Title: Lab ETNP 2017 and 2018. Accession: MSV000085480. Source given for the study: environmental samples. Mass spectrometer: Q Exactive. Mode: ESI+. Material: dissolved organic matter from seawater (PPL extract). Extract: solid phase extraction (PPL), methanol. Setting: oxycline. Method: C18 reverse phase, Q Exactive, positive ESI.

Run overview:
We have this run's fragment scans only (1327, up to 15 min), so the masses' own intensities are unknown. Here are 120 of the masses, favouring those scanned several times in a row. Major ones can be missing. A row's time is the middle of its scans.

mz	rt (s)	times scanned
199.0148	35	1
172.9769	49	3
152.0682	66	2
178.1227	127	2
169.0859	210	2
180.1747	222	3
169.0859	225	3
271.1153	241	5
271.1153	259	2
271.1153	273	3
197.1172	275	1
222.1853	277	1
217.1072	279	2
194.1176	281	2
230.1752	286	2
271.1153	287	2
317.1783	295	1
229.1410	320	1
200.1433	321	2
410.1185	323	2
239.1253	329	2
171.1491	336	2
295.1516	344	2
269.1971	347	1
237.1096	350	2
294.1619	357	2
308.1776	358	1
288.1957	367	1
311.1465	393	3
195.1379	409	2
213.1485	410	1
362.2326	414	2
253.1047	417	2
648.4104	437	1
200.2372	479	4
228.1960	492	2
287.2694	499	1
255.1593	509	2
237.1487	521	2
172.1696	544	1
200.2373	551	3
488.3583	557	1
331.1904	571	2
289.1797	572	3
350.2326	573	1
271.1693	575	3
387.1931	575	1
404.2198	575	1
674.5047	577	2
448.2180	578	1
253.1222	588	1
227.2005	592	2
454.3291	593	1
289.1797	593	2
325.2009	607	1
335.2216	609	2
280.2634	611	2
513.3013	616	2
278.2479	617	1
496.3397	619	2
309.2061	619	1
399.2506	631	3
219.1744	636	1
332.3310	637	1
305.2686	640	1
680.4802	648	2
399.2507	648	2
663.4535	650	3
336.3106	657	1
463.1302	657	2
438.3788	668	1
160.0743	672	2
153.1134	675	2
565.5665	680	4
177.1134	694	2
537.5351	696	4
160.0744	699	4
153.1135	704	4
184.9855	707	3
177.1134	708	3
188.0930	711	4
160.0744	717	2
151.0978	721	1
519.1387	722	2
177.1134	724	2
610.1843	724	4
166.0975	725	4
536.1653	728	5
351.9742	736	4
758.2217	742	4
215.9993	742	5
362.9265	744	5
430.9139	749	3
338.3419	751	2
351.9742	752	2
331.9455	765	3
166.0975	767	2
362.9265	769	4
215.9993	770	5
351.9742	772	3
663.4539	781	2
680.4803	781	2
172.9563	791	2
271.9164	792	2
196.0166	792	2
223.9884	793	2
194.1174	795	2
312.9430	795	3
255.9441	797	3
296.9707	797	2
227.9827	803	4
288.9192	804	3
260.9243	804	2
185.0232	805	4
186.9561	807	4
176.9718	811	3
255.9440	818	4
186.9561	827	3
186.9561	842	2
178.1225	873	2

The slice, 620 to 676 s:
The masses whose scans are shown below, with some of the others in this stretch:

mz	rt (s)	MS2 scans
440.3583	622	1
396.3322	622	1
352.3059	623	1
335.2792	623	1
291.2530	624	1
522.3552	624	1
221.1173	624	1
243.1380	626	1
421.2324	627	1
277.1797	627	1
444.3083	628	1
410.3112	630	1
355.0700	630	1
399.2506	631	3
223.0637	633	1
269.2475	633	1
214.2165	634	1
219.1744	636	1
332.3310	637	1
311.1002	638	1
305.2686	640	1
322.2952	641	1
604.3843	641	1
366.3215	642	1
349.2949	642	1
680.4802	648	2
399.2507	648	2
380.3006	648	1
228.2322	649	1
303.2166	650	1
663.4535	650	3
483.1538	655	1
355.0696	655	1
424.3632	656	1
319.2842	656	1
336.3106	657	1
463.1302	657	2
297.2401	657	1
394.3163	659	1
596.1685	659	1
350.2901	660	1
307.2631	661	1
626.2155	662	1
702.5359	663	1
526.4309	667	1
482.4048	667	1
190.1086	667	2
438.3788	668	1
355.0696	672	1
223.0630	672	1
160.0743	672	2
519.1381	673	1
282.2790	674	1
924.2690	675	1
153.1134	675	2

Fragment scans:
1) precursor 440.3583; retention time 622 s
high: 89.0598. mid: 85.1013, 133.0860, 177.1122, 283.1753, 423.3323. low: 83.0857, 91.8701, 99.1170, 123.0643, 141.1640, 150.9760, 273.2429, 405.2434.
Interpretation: Fragments: 133.0860 C6H13O3+, 89.0598 C4H9O2+, 85.1013 C6H13+. Likely formula C22H46O7 ([M+NH4]+, ion C22H50NO7+). (p = 0.98).
Ranked candidates for C22H46O7 [M+NH4]+: CCCCCCCCCCOCCOCCOCCOCCOCCOCCO: 45%; CC(C)CCCCCCCOCCOCCOCCOCCOCCOCCO: 6%; none of these: 49%

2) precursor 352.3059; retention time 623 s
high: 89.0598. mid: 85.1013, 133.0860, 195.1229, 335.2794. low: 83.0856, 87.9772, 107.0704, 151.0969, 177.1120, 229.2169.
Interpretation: Peaks explained: 335.2794 C18H39O5+, 195.1229 C8H19O5+, 107.0704 C4H11O3+, 85.1013 C6H13+. Likely formula C18H38O5 ([M+NH4]+, ion C18H42NO5+). (p = 0.99). Likely class: Organooxygen compounds.
Ranked candidates for C18H38O5 [M+NH4]+: 2-[2-[2-(2-decoxyethoxy)ethoxy]ethoxy]ethanol, CCCCCCCCCCOCCOCCOCCOCCO: 37%; 2-[2-[2-[2-(8-methylnonoxy)ethoxy]ethoxy]ethoxy]ethanol, CC(C)CCCCCCCOCCOCCOCCOCCO: 5%; none of these: 58%

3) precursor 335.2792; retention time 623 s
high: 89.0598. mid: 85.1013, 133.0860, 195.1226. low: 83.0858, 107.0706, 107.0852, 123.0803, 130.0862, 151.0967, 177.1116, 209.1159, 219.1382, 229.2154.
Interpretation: Elutes with scan 2, and together they fit one molecule, C18H38O5, as [M+NH4]+ there and [M+H]+ here. The ion is then C18H39O5+.

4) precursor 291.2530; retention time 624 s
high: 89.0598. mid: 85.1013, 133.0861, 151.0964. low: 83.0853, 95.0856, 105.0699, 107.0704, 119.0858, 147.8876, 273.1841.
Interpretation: Assigned product ions: 151.0964 C6H15O4+, 107.0704 C4H11O3+, 85.1013 C6H13+. Likely formula C16H34O4 ([M+H]+, ion C16H35O4+). (p = 0.99) Likely class: Organooxygen compounds.

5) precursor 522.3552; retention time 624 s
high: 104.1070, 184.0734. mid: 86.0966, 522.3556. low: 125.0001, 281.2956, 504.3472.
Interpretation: Assigned ions: 184.0734 C5H15NO4P+, 125.0001 C2H6O4P+, 104.1070 C5H14NO+, 86.0966 C5H12N+. Lipid: LPC 18:1 (C26H52NO7P, [M+H]+).

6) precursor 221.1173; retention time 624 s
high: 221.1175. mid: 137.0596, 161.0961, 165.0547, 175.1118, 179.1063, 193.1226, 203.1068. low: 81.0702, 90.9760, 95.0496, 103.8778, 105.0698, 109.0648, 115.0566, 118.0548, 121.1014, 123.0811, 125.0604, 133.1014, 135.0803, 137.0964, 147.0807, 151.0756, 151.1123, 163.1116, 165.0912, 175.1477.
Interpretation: Assigned ions: 165.0547 C9H9O3+, 161.0961 C11H13O+, 137.0596 C8H9O2+. Likely formula C13H16O3 ([M+H]+, ion C13H17O3+). (p = 0.79).
Ranked candidates for C13H16O3 [M+H]+: CC(=O)C=CC12OC1(C)C=CC(=O)C2(C)C: 15%; 7-tert-butyl-1-oxaspiro[4.5]deca-6,9-diene-2,8-dione, CC(C)(C)C1=CC2(C=CC1=O)CCC(=O)O2: 5%; none of these: 80%

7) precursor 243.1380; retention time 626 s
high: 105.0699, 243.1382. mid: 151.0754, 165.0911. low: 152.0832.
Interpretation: Assigned ions: 165.0911 C10H13O2+, 151.0754 C9H11O2+, 105.0699 C8H9+. The ion is C16H19O2+. (p = 1.00) Likely class: Stilbenes. May be an in-source fragment.

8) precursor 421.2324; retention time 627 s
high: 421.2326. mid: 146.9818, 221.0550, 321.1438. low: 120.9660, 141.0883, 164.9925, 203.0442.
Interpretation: Likely formula C18H39O7P ([M+Na]+, ion C18H39NaO7P+). (p = 1.00). Likely class: Organic phosphoric acids and derivatives.
Ranked candidates for C18H39O7P [M+Na]+: Tri(butoxyethyl)phosphate, CCCCOCCOP(=O)(OCCOCCCC)OCCOCCCC: 17%; none of these: 83%

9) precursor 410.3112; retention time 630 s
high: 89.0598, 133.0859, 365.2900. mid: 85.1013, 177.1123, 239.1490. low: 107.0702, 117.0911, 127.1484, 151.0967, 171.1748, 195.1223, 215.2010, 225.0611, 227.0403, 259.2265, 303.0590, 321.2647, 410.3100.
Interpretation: Fragment formulas: 365.2900 C19H41O6+, 239.1490 C10H23O6+, 133.0859 C6H13O3+, 89.0598 C4H9O2+. Likely formula C20H40O7 ([M+NH4]+, ion C20H44NO7+). (p = 0.91). Likely class: Carboxylic acids and derivatives.
Ranked candidates for C20H40O7 [M+NH4]+: CCCCCCCCCOCCOCCOCCOCCOCCOC=O (in silico): 14%; none of these: 86%

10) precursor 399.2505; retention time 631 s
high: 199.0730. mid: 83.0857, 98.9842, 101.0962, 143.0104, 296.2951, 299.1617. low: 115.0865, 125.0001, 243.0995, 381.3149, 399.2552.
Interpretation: Comes out with scan 8, and the two masses fit one molecule, C18H39O7P, as [M+Na]+ there and [M+H]+ here. Peaks explained: 299.1617 C12H28O6P+, 199.0730 C6H16O5P+, 101.0962 C6H13O+, 83.0857 C6H11+. [M+H]+ of Tri(butoxyethyl)phosphate (C18H39O7P); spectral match. CCCCOCCOP(=O)(OCCOCCCC)OCCOCCCC. Class: Organic phosphoric acids and derivatives.

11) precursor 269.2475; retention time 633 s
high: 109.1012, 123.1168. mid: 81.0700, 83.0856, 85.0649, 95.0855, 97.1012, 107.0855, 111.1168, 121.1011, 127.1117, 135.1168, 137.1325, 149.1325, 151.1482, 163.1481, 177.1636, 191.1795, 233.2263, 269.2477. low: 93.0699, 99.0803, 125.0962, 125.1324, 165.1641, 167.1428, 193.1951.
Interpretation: Fragments: 137.1325 C10H17+, 123.1168 C9H15+, 109.1012 C8H13+. Likely formula C17H32O2 ([M+H]+, ion C17H33O2+). (p = 0.83)

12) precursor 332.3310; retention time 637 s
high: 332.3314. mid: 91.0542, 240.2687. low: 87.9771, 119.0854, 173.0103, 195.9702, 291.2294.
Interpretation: Fragment formulas: 240.2687 C16H34N+, 91.0542 C7H7+. Benzyl-dimethyl-tetradecylammonium, CCCCCCCCCCCCCC[N+](C)(C)Cc1ccccc1 or a close isomer (C23H42N, [M]+). (p = 0.99) Likely class: Benzene and substituted derivatives.

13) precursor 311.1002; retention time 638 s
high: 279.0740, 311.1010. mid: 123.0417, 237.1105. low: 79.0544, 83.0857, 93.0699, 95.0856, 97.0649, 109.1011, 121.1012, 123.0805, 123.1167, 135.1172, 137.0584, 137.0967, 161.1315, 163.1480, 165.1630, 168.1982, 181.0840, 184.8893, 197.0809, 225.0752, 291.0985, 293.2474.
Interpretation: Fragment formulas: 279.0740 C14H10F3N2O+, 123.0805 C8H11O+, 123.0417 C5H6F3+, 121.1012 C9H13+, 109.1011 C8H13+, 95.0856 C7H11+. Likely formula C15H13F3N2O2 ([M+H]+, ion C15H14F3N2O2+). (p = 0.94).
Ranked candidates for C15H13F3N2O2 [M+H]+: COC(=O)c1cccnc1Nc1cccc(C(F)(F)F)c1C: 34%; none of these: 66%

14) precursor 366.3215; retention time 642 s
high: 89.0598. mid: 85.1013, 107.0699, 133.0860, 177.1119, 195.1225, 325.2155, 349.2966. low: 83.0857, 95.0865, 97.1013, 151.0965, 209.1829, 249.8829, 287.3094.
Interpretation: Peaks explained: 195.1225 C8H19O5+, 85.1013 C6H13+. Likely formula C19H40O5 ([M+NH4]+, ion C19H44NO5+). (p = 0.98). Likely class: Organooxygen compounds.
Ranked candidates for C19H40O5 [M+NH4]+: 2-[2-[2-(2-undecoxyethoxy)ethoxy]ethoxy]ethanol, CCCCCCCCCCCOCCOCCOCCOCCO: 49%; none of these: 51%

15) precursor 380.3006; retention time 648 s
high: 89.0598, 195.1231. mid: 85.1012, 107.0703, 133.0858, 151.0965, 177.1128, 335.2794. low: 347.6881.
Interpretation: Fragments: 335.2794 C18H39O5+, 195.1231 C8H19O5+, 177.1128 C8H17O4+, 133.0858 C6H13O3+, 89.0598 C4H9O2+, 85.1012 C6H13+. Likely formula C19H38O6 ([M+NH4]+, ion C19H42NO6+). (p = 0.98). Likely class: Carboxylic acids and derivatives.
Ranked candidates for C19H38O6 [M+NH4]+: CCCCCCCCCCOCCOCCOCCOCCOC=O (in silico): 18%; none of these: 82%

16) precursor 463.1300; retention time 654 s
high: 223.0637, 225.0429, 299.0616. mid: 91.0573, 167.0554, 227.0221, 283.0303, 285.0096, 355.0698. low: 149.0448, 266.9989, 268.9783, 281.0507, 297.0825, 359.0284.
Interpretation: Reads as siloxane background ion. (p = 0.92)

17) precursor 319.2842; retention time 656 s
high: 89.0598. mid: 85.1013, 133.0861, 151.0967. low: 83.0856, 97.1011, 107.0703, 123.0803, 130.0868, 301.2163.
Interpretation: Assigned product ions: 151.0967 C6H15O4+, 107.0703 C4H11O3+, 97.1011 C7H13+, 85.1013 C6H13+. Level 3: C18H38O4 | [M+H]+ | Triethylene Glycol Monododecyl Ether or isomer | CCCCCCCCCCCCOCCOCCOCCO Chain isomers are possible.

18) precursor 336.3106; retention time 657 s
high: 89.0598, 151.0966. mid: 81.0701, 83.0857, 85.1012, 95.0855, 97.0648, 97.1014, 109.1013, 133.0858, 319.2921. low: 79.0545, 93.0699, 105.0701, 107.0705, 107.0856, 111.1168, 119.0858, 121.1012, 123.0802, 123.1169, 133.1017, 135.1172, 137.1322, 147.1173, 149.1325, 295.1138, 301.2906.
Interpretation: Elutes with scan 17, and together they fit one molecule, C18H38O4, as [M+H]+ there and [M+NH4]+ here. Peaks explained: 151.0966 C6H15O4+, 109.1013 C8H13+, 95.0855 C7H11+, 85.1012 C6H13+, 83.0857 C6H11+, 81.0701 C6H9+. Likely Triethylene Glycol Monododecyl Ether, CCCCCCCCCCCCOCCOCCOCCO or a close isomer (C18H38O4, [M+NH4]+). (p = 0.78) Likely class: Organooxygen compounds.

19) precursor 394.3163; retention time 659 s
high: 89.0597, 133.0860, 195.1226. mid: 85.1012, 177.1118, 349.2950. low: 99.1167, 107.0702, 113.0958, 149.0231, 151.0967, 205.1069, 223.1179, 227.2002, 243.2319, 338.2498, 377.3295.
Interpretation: Assigned product ions: 195.1226 C8H19O5+, 89.0597 C4H9O2+. Likely formula C20H40O6 ([M+NH4]+, ion C20H44NO6+). (p = 0.92). Likely class: Carboxylic acids and derivatives.
Ranked candidates for C20H40O6 [M+NH4]+: CCCCCCCCCCCOCCOCCOCCOCCOC=O (in silico): 11%; CCCCCCCCC=COCCOCCOCCOCCOCCO (in silico): 3%; none of these: 86%

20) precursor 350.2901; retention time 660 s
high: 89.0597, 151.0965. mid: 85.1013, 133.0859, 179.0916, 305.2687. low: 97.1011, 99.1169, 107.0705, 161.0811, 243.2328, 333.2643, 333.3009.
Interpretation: Fragments: 151.0965 C6H15O4+, 85.1013 C6H13+. Likely formula C18H36O5 ([M+NH4]+, ion C18H40NO5+). (p = 0.98).
Ranked candidates for C18H36O5 [M+NH4]+: CCCCCCCCCCCOCCOCCOCCOC=O (in silico): 15%; none of these: 85%

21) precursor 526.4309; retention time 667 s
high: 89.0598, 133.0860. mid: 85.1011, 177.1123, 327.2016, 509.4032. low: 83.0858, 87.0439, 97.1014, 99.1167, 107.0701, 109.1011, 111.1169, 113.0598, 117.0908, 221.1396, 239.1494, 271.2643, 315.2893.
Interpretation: Peaks explained: 509.4032 C27H57O8+, 327.2016 C14H31O8+, 271.2643 C17H35O2+, 85.1011 C6H13+. Likely formula C27H56O8 ([M+NH4]+, ion C27H60NO8+). (p = 0.96). Likely class: Organooxygen compounds.
Ranked candidates for C27H56O8 [M+NH4]+: CCCCCCCCCCCCCOCCOCCOCCOCCOCCOCCOCCO: 19%; CCCCCCCCCCCC(C)OCCOCCOCCOCCOCCOCCOCCO (in silico): 10%; none of these: 71%

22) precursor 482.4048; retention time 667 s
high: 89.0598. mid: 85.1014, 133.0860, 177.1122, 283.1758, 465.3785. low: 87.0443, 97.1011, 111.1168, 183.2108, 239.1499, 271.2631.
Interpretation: Peaks explained: 283.1758 C12H27O7+, 85.1014 C6H13+. Likely formula C25H52O7 ([M+NH4]+, ion C25H56NO7+). (p = 0.98) Likely class: Organooxygen compounds.

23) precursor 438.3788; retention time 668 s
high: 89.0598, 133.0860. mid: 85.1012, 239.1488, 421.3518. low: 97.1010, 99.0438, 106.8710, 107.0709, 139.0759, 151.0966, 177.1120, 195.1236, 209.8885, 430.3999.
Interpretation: Likely formula C23H48O6 ([M+NH4]+, ion C23H52NO6+). (p = 0.98) Likely class: Organooxygen compounds.

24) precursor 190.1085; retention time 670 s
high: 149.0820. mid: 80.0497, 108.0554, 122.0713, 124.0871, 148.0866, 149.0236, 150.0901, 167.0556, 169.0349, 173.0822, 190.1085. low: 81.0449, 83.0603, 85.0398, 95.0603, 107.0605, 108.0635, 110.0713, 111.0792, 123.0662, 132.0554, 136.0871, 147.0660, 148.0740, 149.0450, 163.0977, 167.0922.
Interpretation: Assigned product ions: 149.0820 C7H9N4+, 108.0554 C5H6N3+, 80.0497 C5H6N+. The ion is C9H12N5+. (p = 0.99)

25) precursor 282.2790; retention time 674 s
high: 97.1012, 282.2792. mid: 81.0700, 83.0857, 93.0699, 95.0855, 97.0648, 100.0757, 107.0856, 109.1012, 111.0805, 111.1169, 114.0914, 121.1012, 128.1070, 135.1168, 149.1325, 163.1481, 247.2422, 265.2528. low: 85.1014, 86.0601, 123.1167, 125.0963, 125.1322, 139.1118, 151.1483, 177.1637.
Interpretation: Fragments: 247.2422 C18H31+, 97.1012 C7H13+, 83.0857 C6H11+. The ion is C18H36NO+. (p = 1.00) Likely class: Fatty Acyls. May be an in-source fragment.

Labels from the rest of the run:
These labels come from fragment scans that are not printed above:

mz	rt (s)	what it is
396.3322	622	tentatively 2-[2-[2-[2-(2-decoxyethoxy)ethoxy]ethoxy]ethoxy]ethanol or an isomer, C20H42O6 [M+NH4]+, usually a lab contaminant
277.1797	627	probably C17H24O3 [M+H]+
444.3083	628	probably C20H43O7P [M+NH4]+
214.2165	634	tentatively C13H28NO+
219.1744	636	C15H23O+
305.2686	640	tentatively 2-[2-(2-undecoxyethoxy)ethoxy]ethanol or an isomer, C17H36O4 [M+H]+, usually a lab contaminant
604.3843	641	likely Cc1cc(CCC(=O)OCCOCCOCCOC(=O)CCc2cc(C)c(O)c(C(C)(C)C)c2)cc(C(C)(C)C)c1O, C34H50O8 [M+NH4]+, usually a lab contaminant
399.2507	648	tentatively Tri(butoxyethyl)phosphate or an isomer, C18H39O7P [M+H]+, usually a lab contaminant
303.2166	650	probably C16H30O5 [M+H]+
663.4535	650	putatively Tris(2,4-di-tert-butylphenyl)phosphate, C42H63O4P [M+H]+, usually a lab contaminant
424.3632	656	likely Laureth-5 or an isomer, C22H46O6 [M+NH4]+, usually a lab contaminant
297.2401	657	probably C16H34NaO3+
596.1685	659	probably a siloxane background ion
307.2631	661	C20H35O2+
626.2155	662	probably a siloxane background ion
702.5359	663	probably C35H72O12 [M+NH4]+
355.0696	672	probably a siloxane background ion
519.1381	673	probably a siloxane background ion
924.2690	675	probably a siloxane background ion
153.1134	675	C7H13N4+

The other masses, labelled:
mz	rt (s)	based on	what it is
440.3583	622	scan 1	probably C22H46O7 [M+NH4]+
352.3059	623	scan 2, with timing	probably [M+NH4]+ of the molecule that gives 335.2792 (C18H38O5)
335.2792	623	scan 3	probably C18H38O5 [M+H]+
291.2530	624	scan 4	probably C16H34O4 [M+H]+
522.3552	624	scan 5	LPC 18:1, C26H52NO7P [M+H]+
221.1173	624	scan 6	probably C13H16O3 [M+H]+
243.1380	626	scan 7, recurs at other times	C16H19O2+ (perhaps background, or a peak's tail)
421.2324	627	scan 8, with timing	probably [M+Na]+ of the molecule that gives 399.2506 (putatively Tri(butoxyethyl)phosphate), usually a lab contaminant
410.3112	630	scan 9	probably C20H40O7 [M+NH4]+
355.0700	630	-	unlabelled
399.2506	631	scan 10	putatively Tri(butoxyethyl)phosphate, C18H39O7P [M+H]+, usually a lab contaminant
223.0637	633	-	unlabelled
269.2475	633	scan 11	probably C17H32O2 [M+H]+
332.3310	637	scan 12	Benzyl-dimethyl-tetradecylammonium or an isomer, C23H42N [M]+, usually a lab contaminant
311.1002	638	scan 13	probably C15H13F3N2O2 [M+H]+
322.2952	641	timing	probably [M+NH4]+ of the molecule that gives 305.2686 (tentatively 2-[2-(2-undecoxyethoxy)ethoxy]ethanol or an isomer), usually a lab contaminant
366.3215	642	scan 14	probably C19H40O5 [M+NH4]+
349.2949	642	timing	probably [M+H]+ of the molecule that gives 366.3215 (C19H40O5)
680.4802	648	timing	probably [M+NH4]+ of the molecule that gives 663.4535 (putatively Tris(2,4-di-tert-butylphenyl)phosphate), usually a lab contaminant
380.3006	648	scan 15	probably C19H38O6 [M+NH4]+
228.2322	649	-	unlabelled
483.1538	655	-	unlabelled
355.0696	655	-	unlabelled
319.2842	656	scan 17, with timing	probably [M+H]+ of the molecule that gives 336.3106 (likely Triethylene Glycol Monododecyl Ether or an isomer), usually a lab contaminant
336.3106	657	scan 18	likely Triethylene Glycol Monododecyl Ether or an isomer, C18H38O4 [M+NH4]+, usually a lab contaminant
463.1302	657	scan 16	probably a siloxane background ion
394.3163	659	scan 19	probably C20H40O6 [M+NH4]+
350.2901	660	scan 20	probably C18H36O5 [M+NH4]+
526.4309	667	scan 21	probably C27H56O8 [M+NH4]+
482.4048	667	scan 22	probably C25H52O7 [M+NH4]+
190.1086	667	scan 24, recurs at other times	C9H12N5+ (perhaps background, or a peak's tail)
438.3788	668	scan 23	probably C23H48O6 [M+NH4]+
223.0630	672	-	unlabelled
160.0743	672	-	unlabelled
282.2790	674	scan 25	C18H36NO+

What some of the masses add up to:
- At 623 s, 2 masses probably come from one molecule, C18H38O5: 335.2792 [M+H]+ and 352.3059 [M+NH4]+.
- At 631 s, 2 masses probably come from one molecule, putatively Tri(butoxyethyl)phosphate (C18H39O7P), usually a lab contaminant: 399.2506 [M+H]+ and 421.2324 [M+Na]+.
- At 640 s, 2 masses probably come from one molecule, tentatively 2-[2-(2-undecoxyethoxy)ethoxy]ethanol or an isomer (C17H36O4), usually a lab contaminant: 305.2686 [M+H]+ and 322.2952 [M+NH4]+.
- At 642 s, 2 masses probably come from one molecule, C19H40O5: 366.3215 [M+NH4]+ and 349.2949 [M+H]+.
- At 650 s, 2 masses probably come from one molecule, putatively Tris(2,4-di-tert-butylphenyl)phosphate (C42H63O4P), usually a lab contaminant: 663.4535 [M+H]+ and 680.4802 [M+NH4]+.
- At 657 s, 2 masses probably come from one molecule, likely Triethylene Glycol Monododecyl Ether or an isomer (C18H38O4), usually a lab contaminant: 336.3106 [M+NH4]+ and 319.2842 [M+H]+.